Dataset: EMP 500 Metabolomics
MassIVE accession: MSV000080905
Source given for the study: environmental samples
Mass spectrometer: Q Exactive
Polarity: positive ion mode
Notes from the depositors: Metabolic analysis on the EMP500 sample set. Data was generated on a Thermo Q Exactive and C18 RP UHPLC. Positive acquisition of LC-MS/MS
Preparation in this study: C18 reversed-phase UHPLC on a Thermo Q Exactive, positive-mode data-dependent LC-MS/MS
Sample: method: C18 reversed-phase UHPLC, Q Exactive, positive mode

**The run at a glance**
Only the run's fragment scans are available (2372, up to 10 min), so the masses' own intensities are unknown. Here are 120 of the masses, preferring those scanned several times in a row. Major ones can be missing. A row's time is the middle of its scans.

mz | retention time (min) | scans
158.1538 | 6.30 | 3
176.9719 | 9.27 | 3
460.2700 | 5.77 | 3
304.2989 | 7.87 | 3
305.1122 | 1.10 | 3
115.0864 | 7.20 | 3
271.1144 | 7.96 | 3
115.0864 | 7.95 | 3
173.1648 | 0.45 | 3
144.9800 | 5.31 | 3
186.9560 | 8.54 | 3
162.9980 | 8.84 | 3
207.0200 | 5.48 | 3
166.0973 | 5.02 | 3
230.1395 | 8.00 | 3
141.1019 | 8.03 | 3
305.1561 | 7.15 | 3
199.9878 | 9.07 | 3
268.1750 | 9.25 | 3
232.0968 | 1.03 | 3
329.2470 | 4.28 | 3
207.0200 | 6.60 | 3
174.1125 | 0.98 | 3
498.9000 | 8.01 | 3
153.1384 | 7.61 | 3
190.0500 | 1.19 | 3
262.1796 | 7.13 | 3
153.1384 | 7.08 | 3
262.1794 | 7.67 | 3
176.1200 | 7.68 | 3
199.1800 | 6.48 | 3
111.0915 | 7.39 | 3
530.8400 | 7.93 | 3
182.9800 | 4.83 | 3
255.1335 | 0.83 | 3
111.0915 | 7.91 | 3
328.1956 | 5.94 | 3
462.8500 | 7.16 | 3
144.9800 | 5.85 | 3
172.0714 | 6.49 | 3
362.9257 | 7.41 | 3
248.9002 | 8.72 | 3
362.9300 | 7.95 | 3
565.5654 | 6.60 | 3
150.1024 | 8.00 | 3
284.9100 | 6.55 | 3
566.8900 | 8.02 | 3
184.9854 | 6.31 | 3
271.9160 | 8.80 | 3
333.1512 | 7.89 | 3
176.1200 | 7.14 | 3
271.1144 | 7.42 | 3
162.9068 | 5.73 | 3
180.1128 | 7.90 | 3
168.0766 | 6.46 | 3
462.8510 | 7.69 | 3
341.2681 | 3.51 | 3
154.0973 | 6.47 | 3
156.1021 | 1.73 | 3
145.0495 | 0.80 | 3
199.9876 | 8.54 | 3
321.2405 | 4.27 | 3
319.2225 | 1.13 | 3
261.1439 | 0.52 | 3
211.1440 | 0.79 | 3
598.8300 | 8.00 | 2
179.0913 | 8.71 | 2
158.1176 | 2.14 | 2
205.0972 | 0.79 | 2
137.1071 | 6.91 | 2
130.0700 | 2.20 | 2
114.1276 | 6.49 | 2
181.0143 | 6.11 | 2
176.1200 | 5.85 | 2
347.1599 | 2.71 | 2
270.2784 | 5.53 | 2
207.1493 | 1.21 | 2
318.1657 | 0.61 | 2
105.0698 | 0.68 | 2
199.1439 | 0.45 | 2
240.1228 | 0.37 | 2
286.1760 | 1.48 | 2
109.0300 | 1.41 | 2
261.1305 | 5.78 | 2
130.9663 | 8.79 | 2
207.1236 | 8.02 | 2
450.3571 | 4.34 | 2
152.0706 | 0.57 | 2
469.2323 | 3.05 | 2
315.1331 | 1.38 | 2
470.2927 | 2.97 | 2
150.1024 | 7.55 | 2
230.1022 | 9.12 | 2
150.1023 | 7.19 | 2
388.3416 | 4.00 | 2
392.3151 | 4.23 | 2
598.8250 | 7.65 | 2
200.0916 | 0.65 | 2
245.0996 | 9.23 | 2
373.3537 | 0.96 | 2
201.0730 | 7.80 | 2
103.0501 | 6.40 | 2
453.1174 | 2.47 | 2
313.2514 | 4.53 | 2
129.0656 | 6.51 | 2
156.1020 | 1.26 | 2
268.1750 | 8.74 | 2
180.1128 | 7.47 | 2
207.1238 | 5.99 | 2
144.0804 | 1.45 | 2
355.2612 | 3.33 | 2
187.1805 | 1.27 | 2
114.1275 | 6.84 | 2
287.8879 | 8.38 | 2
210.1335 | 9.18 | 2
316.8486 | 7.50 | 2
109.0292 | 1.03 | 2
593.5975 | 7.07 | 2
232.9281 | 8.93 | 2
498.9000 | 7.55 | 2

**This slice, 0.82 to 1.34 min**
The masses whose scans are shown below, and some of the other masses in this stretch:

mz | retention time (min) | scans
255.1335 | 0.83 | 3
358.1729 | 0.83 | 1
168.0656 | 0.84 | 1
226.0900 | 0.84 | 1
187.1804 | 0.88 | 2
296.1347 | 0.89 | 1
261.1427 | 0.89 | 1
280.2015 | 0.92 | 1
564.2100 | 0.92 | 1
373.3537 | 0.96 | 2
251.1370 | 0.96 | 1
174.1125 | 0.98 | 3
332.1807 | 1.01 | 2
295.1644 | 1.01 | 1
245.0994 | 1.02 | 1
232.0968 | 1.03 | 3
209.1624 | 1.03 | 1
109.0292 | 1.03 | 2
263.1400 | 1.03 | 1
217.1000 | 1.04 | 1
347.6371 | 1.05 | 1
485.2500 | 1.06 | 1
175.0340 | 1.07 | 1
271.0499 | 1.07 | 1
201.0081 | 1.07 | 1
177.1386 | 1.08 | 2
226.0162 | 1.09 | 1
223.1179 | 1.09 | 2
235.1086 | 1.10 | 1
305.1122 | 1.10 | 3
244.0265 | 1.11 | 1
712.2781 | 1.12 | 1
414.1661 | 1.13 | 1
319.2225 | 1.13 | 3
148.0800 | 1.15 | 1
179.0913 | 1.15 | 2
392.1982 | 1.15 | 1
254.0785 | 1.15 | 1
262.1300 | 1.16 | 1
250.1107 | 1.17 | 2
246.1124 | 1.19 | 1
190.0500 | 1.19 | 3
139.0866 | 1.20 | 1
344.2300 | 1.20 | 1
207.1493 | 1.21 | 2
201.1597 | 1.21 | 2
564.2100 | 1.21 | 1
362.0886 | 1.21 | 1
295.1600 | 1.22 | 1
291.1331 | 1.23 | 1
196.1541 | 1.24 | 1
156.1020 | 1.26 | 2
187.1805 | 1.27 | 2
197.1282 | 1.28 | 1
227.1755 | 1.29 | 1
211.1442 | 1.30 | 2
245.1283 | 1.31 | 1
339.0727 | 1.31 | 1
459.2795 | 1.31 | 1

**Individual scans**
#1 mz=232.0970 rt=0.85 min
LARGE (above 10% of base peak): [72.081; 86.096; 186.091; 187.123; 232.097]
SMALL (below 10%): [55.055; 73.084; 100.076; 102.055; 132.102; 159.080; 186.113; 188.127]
The ion is C13H14NO3+.

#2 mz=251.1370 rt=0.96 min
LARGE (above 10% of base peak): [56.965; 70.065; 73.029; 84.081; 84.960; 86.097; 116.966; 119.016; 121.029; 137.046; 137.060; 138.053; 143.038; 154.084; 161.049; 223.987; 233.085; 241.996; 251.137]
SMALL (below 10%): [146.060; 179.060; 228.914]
Best ion formula, uncertain: C13H19N2O3+. This scan alone may not settle the call. Some main peaks are unassigned, so the spectrum may be mixed.

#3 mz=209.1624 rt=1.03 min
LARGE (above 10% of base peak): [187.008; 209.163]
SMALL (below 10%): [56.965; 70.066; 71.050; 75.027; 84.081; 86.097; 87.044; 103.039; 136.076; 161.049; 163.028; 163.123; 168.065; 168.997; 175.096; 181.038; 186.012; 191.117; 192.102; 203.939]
The ion is C10H22N2NaO+. This ion alone may not settle the call.

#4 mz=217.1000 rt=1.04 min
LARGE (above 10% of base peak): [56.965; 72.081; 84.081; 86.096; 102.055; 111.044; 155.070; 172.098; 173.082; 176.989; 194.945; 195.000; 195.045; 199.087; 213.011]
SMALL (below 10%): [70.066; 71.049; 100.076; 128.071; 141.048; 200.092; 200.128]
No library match. Formula: undetermined. Low-mass fragments fit 111.044 C6H7O2+, 102.055 C4H8NO2+, 86.096 C5H12N+, 84.081 C5H10N+, 72.081 C4H10N+, 71.049 C4H7O+, 70.066 C4H8N+.

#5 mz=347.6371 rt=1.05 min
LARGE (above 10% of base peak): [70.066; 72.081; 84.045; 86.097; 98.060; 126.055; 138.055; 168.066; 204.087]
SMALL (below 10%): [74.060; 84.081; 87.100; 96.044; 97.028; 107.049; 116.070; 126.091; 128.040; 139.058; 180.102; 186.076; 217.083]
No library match. Formula: undetermined. Low-mass fragments fit 98.060 C5H8NO+, 86.097 C5H12N+, 84.081 C5H10N+, 84.045 C4H6NO+, 72.081 C4H10N+, 70.066 C4H8N+.

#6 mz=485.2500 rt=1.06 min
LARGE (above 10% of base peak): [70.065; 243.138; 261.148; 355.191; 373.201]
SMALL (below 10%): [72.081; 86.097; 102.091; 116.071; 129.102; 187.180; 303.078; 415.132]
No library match. Formula: undetermined. Low-mass fragments fit 116.071 C5H10NO2+, 70.065 C4H8N+.

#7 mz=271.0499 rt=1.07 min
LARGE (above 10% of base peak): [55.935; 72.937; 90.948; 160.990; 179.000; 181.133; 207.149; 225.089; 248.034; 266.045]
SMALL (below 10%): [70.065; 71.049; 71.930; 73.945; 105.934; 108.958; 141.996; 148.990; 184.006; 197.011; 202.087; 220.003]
Likely iron adduct ion: FeC10H17NO4+. (p = 0.86)

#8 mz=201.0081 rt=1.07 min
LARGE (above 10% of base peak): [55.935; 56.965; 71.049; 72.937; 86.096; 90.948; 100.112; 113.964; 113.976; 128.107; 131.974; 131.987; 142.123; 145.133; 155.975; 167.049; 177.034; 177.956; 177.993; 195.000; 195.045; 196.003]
Likely iron adduct ion: FeC7H10N2Na+. (p = 0.96)

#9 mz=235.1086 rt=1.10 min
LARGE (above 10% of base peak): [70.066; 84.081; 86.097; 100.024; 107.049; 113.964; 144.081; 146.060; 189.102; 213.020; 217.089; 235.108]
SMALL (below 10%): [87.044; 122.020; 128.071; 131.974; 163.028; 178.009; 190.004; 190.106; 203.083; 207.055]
Likely formula C12H14N2O3 ([M+H]+, ion C12H15N2O3+). This scan alone may not settle the call. (p = 0.70).
Possible structures for C12H14N2O3 [M+H]+ (probability):
2-amino-4-(5-hydroxy-1H-indol-3-yl)butanoic acid, NC(CCc1c[nH]c2ccc(O)cc12)C(=O)O (10%)
other (90%)
Annotated peaks:
235.108 precursor
203.083 C11H11N2O2+ (CH4O lost)
189.102 C11H13N2O+ (CH2O2 lost)
146.060 C9H8NO+ (C3H7NO2 lost)
144.081 C10H10N+ (C2H5NO3 lost)
128.071 C6H10NO2+
107.049 C7H7O+
87.044 C4H7O2+
84.081 C5H10N+
70.066 C4H8N+

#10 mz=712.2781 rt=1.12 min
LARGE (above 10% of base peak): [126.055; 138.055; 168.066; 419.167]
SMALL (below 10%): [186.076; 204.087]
Likely formula C28H45N3O18 ([M+H]+, ion C28H46N3O18+). (p = 0.74).
Annotated peaks:
419.167 C17H27N2O10+
204.087 C8H14NO5+
186.076 C8H12NO4+
168.066 C8H10NO3+
138.055 C7H8NO2+
126.055 C6H8NO2+

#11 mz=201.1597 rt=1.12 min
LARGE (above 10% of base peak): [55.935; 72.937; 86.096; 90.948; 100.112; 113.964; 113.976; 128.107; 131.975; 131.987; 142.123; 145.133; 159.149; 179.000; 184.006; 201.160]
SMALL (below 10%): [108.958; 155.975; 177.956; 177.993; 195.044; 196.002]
[M+H]+ of C10H20N2O2; a weak lead is CCC(=O)NCCCCCNC(C)=O or something close to it. This structure is predicted, not taken from a compound database. (p = 0.61).
Annotated peaks:
201.160 precursor
159.149 C8H19N2O+ (C2H2O lost)
145.133 C7H17N2O+ (C3H4O lost)
142.123 C8H16NO+ (C2H5NO lost)
128.107 C7H14NO+ (C3H7NO lost)
100.112 C6H14N+
86.096 C5H12N+

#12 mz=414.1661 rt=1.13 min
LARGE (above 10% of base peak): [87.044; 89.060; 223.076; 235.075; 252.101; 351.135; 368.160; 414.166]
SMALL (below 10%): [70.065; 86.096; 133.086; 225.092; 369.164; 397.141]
Likely formula C21H23N3O6 ([M+H]+, ion C21H24N3O6+). (p = 0.91).
Annotated peaks:
414.166 precursor
397.141 C21H21N2O6+ (NH3 lost)
368.160 C20H22N3O4+ (CH2O2 lost)
351.135 C20H19N2O4+ (CH5NO2 lost)
252.101 C16H14NO2+
235.075 C16H11O2+
223.076 C15H11O2+
87.044 C4H7O2+
70.065 C4H8N+

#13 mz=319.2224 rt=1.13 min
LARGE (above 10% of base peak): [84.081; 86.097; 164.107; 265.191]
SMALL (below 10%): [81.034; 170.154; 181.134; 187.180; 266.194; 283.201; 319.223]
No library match. Ranked ion formulas (unconfirmed): C15H31N2O5+, score 0.68. If right, neutral C15H30N2O5, [M+H]+. Assuming C15H31N2O5+: fragment formulas: 265.191 C15H25N2O2+, 187.180 C10H23N2O+, 170.154 C10H20NO+, 164.107 C10H14NO+, 86.097 C5H12N+, 84.081 C5H10N+. Mass differences fit 3 H2O to 265.191.

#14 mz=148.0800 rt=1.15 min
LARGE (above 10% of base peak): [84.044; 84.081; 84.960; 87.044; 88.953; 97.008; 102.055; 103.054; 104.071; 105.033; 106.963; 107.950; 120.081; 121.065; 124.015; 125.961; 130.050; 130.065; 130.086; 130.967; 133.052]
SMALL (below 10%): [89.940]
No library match. Formula: undetermined. Low-mass fragments fit 84.081 C5H10N+.

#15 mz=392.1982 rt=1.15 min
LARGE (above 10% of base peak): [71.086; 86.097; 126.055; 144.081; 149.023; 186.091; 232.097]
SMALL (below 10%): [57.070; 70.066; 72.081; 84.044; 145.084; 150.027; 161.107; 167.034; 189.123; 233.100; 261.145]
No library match. Formula: undetermined. Low-mass fragments fit 161.107 C10H13N2+, 144.081 C10H10N+, 86.097 C5H12N+, 84.044 C4H6NO+, 72.081 C4H10N+, 71.086 C5H11+, 57.070 C4H9+.

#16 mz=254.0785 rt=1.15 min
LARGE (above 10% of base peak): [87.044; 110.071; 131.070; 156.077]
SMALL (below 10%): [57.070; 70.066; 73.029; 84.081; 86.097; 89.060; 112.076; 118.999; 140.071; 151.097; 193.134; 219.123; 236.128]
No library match. Ranked ion formulas (unconfirmed): C8H17NO6P+, score 0.15. Low-mass fragments fit 87.044 C4H7O2+, 86.097 C5H12N+, 84.081 C5H10N+, 73.029 C3H5O2+.

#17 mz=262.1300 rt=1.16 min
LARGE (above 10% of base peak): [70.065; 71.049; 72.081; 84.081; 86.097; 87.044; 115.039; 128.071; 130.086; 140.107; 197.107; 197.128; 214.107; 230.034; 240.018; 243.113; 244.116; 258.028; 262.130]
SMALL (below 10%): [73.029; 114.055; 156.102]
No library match. Formula: undetermined. Low-mass fragments fit 156.102 C8H14NO2+, 140.107 C8H14NO+, 115.039 C5H7O3+, 114.055 C5H8NO2+, 87.044 C4H7O2+, 86.097 C5H12N+, 84.081 C5H10N+, 73.029 C3H5O2+, 72.081 C4H10N+, 71.049 C4H7O+, 70.065 C4H8N+.

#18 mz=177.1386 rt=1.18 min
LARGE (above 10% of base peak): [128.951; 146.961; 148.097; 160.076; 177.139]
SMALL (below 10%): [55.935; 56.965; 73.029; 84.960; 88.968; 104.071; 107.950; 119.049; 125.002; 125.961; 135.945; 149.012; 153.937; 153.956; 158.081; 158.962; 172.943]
Best ion formula, uncertain: C11H17N2+. This spectrum alone may not be enough to confirm it.

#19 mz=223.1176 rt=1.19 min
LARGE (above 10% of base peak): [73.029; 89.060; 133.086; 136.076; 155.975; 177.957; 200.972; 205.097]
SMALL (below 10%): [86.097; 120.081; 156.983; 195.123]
Likely formula C9H18O6 ([M+H]+, ion C9H19O6+). (p = 0.90). Class: Carboxylic acids and derivatives.
Possible structures for C9H18O6 [M+H]+ (probability):
2-[2-[2-(2-hydroxyethoxy)ethoxy]ethoxy]ethyl formate, O=COCCOCCOCCOCCO (61%)
other (39%)
Annotated peaks:
195.123 C8H19O5+ (CO lost)
133.086 C6H13O3+ (C3H6O3 lost)
89.060 C4H9O2+
73.029 C3H5O2+

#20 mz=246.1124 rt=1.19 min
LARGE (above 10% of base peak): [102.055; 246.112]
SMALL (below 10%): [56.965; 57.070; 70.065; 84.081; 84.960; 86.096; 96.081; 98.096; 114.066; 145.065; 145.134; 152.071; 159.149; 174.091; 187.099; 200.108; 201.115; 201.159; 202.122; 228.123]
The ion is C14H16NO3+. (p = 0.97).
Annotated peaks:
246.112 precursor
202.122 C13H16NO+ (CO2 lost)
201.115 C13H15NO+•
200.108 C13H14NO+ (CH2O2 lost)
187.099 C12H13NO+•
174.091 C11H12NO+ (C3H4O2 lost)
152.071 C8H10NO2+ (C6H6O lost)
145.065 C10H9O+
102.055 C4H8NO2+
98.096 C6H12N+
96.081 C6H10N+
84.081 C5H10N+
70.065 C4H8N+
57.070 C4H9+

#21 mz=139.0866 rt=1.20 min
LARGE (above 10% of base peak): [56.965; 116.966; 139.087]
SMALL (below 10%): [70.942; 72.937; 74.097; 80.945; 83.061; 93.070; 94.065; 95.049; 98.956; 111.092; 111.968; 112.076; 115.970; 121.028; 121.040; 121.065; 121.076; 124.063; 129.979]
Likely formula C7H10N2O ([M+H]+, ion C7H11N2O+).

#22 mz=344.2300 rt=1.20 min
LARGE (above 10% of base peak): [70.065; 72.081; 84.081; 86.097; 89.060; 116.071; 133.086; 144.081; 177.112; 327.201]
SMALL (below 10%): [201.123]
The ion is C14H34NO8+. (p = 1.00). Class: Organooxygen compounds.
Annotated peaks:
327.201 C14H31O8+ (NH3 lost)
177.112 C8H17O4+
133.086 C6H13O3+
89.060 C4H9O2+

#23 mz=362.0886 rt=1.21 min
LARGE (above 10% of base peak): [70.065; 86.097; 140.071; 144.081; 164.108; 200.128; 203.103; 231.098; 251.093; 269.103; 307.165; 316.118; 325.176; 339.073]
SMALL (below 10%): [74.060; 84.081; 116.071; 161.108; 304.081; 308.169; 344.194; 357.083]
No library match. Formula: undetermined. Low-mass fragments fit 164.108 C10H14NO+, 144.081 C10H10N+, 140.071 C7H10NO2+, 116.071 C5H10NO2+, 86.097 C5H12N+, 84.081 C5H10N+, 74.060 C3H8NO+, 70.065 C4H8N+.

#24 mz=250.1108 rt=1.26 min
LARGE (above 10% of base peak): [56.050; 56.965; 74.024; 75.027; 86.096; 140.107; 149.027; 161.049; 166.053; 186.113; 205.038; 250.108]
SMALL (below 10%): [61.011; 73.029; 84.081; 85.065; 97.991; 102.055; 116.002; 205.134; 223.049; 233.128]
Likely formula C10H19NO4S ([M+H]+, ion C10H20NO4S+). (p = 0.94). Class: Carboxylic acids and derivatives.
Possible structures for C10H19NO4S [M+H]+ (probability):
CCCCC(=O)NC(CCS(C)=O)C(=O)O (in silico) (12%)
other (88%)
Annotated peaks:
250.108 precursor
186.113 C9H16NO3+ (CH4OS lost)
166.053 C5H12NO3S+ (C5H8O lost)
149.027 C5H9O3S+
140.107 C8H14NO+
102.055 C4H8NO2+
86.096 C5H12N+
75.027 C3H7S+
74.024 C2H4NO2+
73.029 C3H5O2+
56.050 C3H6N+

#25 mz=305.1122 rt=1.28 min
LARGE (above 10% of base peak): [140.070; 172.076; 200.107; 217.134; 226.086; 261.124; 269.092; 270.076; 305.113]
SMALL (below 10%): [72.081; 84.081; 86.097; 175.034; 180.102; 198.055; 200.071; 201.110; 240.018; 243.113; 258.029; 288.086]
The ion is C15H17N2O5+. (p = 0.93).
Annotated peaks:
305.113 precursor
288.086 C15H14NO5+ (NH3 lost)
270.076 C15H12NO4+ (H2O + NH3 lost)
269.092 C15H13N2O3+ (2 H2O lost)
261.124 C14H17N2O3+ (CO2 lost)
243.113 C14H15N2O2+ (CH2O3 lost)
226.086 C14H12NO2+ (CH5NO3 lost)
217.134 C13H17N2O+ (C2O4 lost)
200.107 C13H14NO+
200.071 C12H10NO2+
198.055 C12H8NO2+
180.102 C10H14NO2+
175.034 C5H7N2O5+
172.076 C11H10NO+
140.070 C7H10NO2+
86.097 C5H12N+
84.081 C5H10N+

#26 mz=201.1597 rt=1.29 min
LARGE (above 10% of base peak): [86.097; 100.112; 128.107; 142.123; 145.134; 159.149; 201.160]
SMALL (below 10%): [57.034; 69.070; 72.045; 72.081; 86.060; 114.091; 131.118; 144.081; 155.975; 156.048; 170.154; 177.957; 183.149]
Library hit: CCC(=O)NCCCCCNC(C)=O; C10H20N2O2; [M+H]+. Stereochemistry is not determined.
Annotated peaks:
201.160 precursor
183.149 C10H19N2O+ (H2O lost)
159.149 C8H19N2O+ (C2H2O lost)
145.134 C7H17N2O+ (C3H4O lost)
142.123 C8H16NO+ (C2H5NO lost)
131.118 C6H15N2O+ (C4H6O lost)
128.107 C7H14NO+ (C3H7NO lost)
114.091 C6H12NO+ (C4H9NO lost)
86.097 C5H12N+
86.060 C4H8NO+
72.081 C4H10N+
72.045 C3H6NO+
69.070 C5H9+
57.034 C3H5O+

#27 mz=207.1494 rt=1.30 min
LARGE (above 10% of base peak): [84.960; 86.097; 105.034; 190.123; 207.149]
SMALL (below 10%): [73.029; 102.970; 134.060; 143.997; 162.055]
Likely formula C12H18N2O ([M+H]+, ion C12H19N2O+). (p = 0.94). Class: Benzene and substituted derivatives.
Possible structures for C12H18N2O [M+H]+ (probability):
N-(5-aminopentyl)benzamide, NCCCCCNC(=O)c1ccccc1 (8%)
CNCCCCN=C(O)c1ccccc1 (in silico) (3%)
other (89%)
Annotated peaks:
207.149 precursor
190.123 C12H16NO+ (NH3 lost)
134.060 C8H8NO+ (C4H11N lost)
105.034 C7H5O+
86.097 C5H12N+

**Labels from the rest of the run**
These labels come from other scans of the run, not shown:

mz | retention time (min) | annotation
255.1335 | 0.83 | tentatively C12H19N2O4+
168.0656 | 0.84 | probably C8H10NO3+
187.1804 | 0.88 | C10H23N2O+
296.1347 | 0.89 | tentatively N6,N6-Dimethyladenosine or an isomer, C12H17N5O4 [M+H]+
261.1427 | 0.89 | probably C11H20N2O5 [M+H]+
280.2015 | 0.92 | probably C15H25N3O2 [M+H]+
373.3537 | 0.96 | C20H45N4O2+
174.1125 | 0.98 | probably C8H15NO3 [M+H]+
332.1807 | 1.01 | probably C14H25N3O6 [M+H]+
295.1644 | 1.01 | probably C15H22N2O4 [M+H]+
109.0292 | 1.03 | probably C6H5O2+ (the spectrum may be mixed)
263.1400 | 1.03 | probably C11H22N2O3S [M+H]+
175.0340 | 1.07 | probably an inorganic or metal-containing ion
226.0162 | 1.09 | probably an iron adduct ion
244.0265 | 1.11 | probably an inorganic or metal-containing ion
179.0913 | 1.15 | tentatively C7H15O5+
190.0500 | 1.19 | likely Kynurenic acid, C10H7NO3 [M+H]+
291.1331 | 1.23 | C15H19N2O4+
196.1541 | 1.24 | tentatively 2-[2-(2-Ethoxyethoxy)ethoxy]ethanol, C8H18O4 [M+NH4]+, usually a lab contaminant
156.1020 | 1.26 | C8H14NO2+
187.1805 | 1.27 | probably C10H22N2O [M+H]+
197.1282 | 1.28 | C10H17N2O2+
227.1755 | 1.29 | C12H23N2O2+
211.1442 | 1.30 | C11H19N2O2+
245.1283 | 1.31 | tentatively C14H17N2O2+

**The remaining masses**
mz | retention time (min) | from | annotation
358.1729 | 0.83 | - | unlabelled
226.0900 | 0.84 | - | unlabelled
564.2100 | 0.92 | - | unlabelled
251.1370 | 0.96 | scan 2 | tentatively C13H19N2O3+ (the spectrum may be mixed)
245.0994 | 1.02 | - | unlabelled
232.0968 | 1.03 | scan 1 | probably C13H14NO3+
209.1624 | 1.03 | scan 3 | probably C10H22N2NaO+
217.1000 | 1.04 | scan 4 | unlabelled
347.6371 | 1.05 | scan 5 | unlabelled
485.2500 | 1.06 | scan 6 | unlabelled
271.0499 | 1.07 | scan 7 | probably an iron adduct ion
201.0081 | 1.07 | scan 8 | probably an iron adduct ion
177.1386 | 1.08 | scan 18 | tentatively C11H17N2+
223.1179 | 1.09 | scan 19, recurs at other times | probably C9H18O6 [M+H]+ (perhaps background, or a peak's tail)
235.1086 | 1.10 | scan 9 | probably C12H14N2O3 [M+H]+
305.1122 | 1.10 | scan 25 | C15H17N2O5+
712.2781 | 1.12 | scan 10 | probably C28H45N3O18 [M+H]+
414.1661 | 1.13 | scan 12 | probably C21H23N3O6 [M+H]+
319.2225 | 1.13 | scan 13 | unlabelled
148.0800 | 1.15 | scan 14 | unlabelled
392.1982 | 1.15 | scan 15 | unlabelled
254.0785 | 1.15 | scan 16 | unlabelled
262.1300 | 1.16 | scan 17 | unlabelled
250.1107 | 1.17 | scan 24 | probably C10H19NO4S [M+H]+
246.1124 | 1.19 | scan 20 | C14H16NO3+
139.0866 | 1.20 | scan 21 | probably C7H10N2O [M+H]+
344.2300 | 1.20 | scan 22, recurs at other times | C14H34NO8+ (perhaps background, or a peak's tail)
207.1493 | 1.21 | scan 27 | probably C12H18N2O [M+H]+
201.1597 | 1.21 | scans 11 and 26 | putatively CCC(=O)NCCCCCNC(C)=O, C10H20N2O2 [M+H]+
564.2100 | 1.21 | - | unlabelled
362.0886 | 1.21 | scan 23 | unlabelled
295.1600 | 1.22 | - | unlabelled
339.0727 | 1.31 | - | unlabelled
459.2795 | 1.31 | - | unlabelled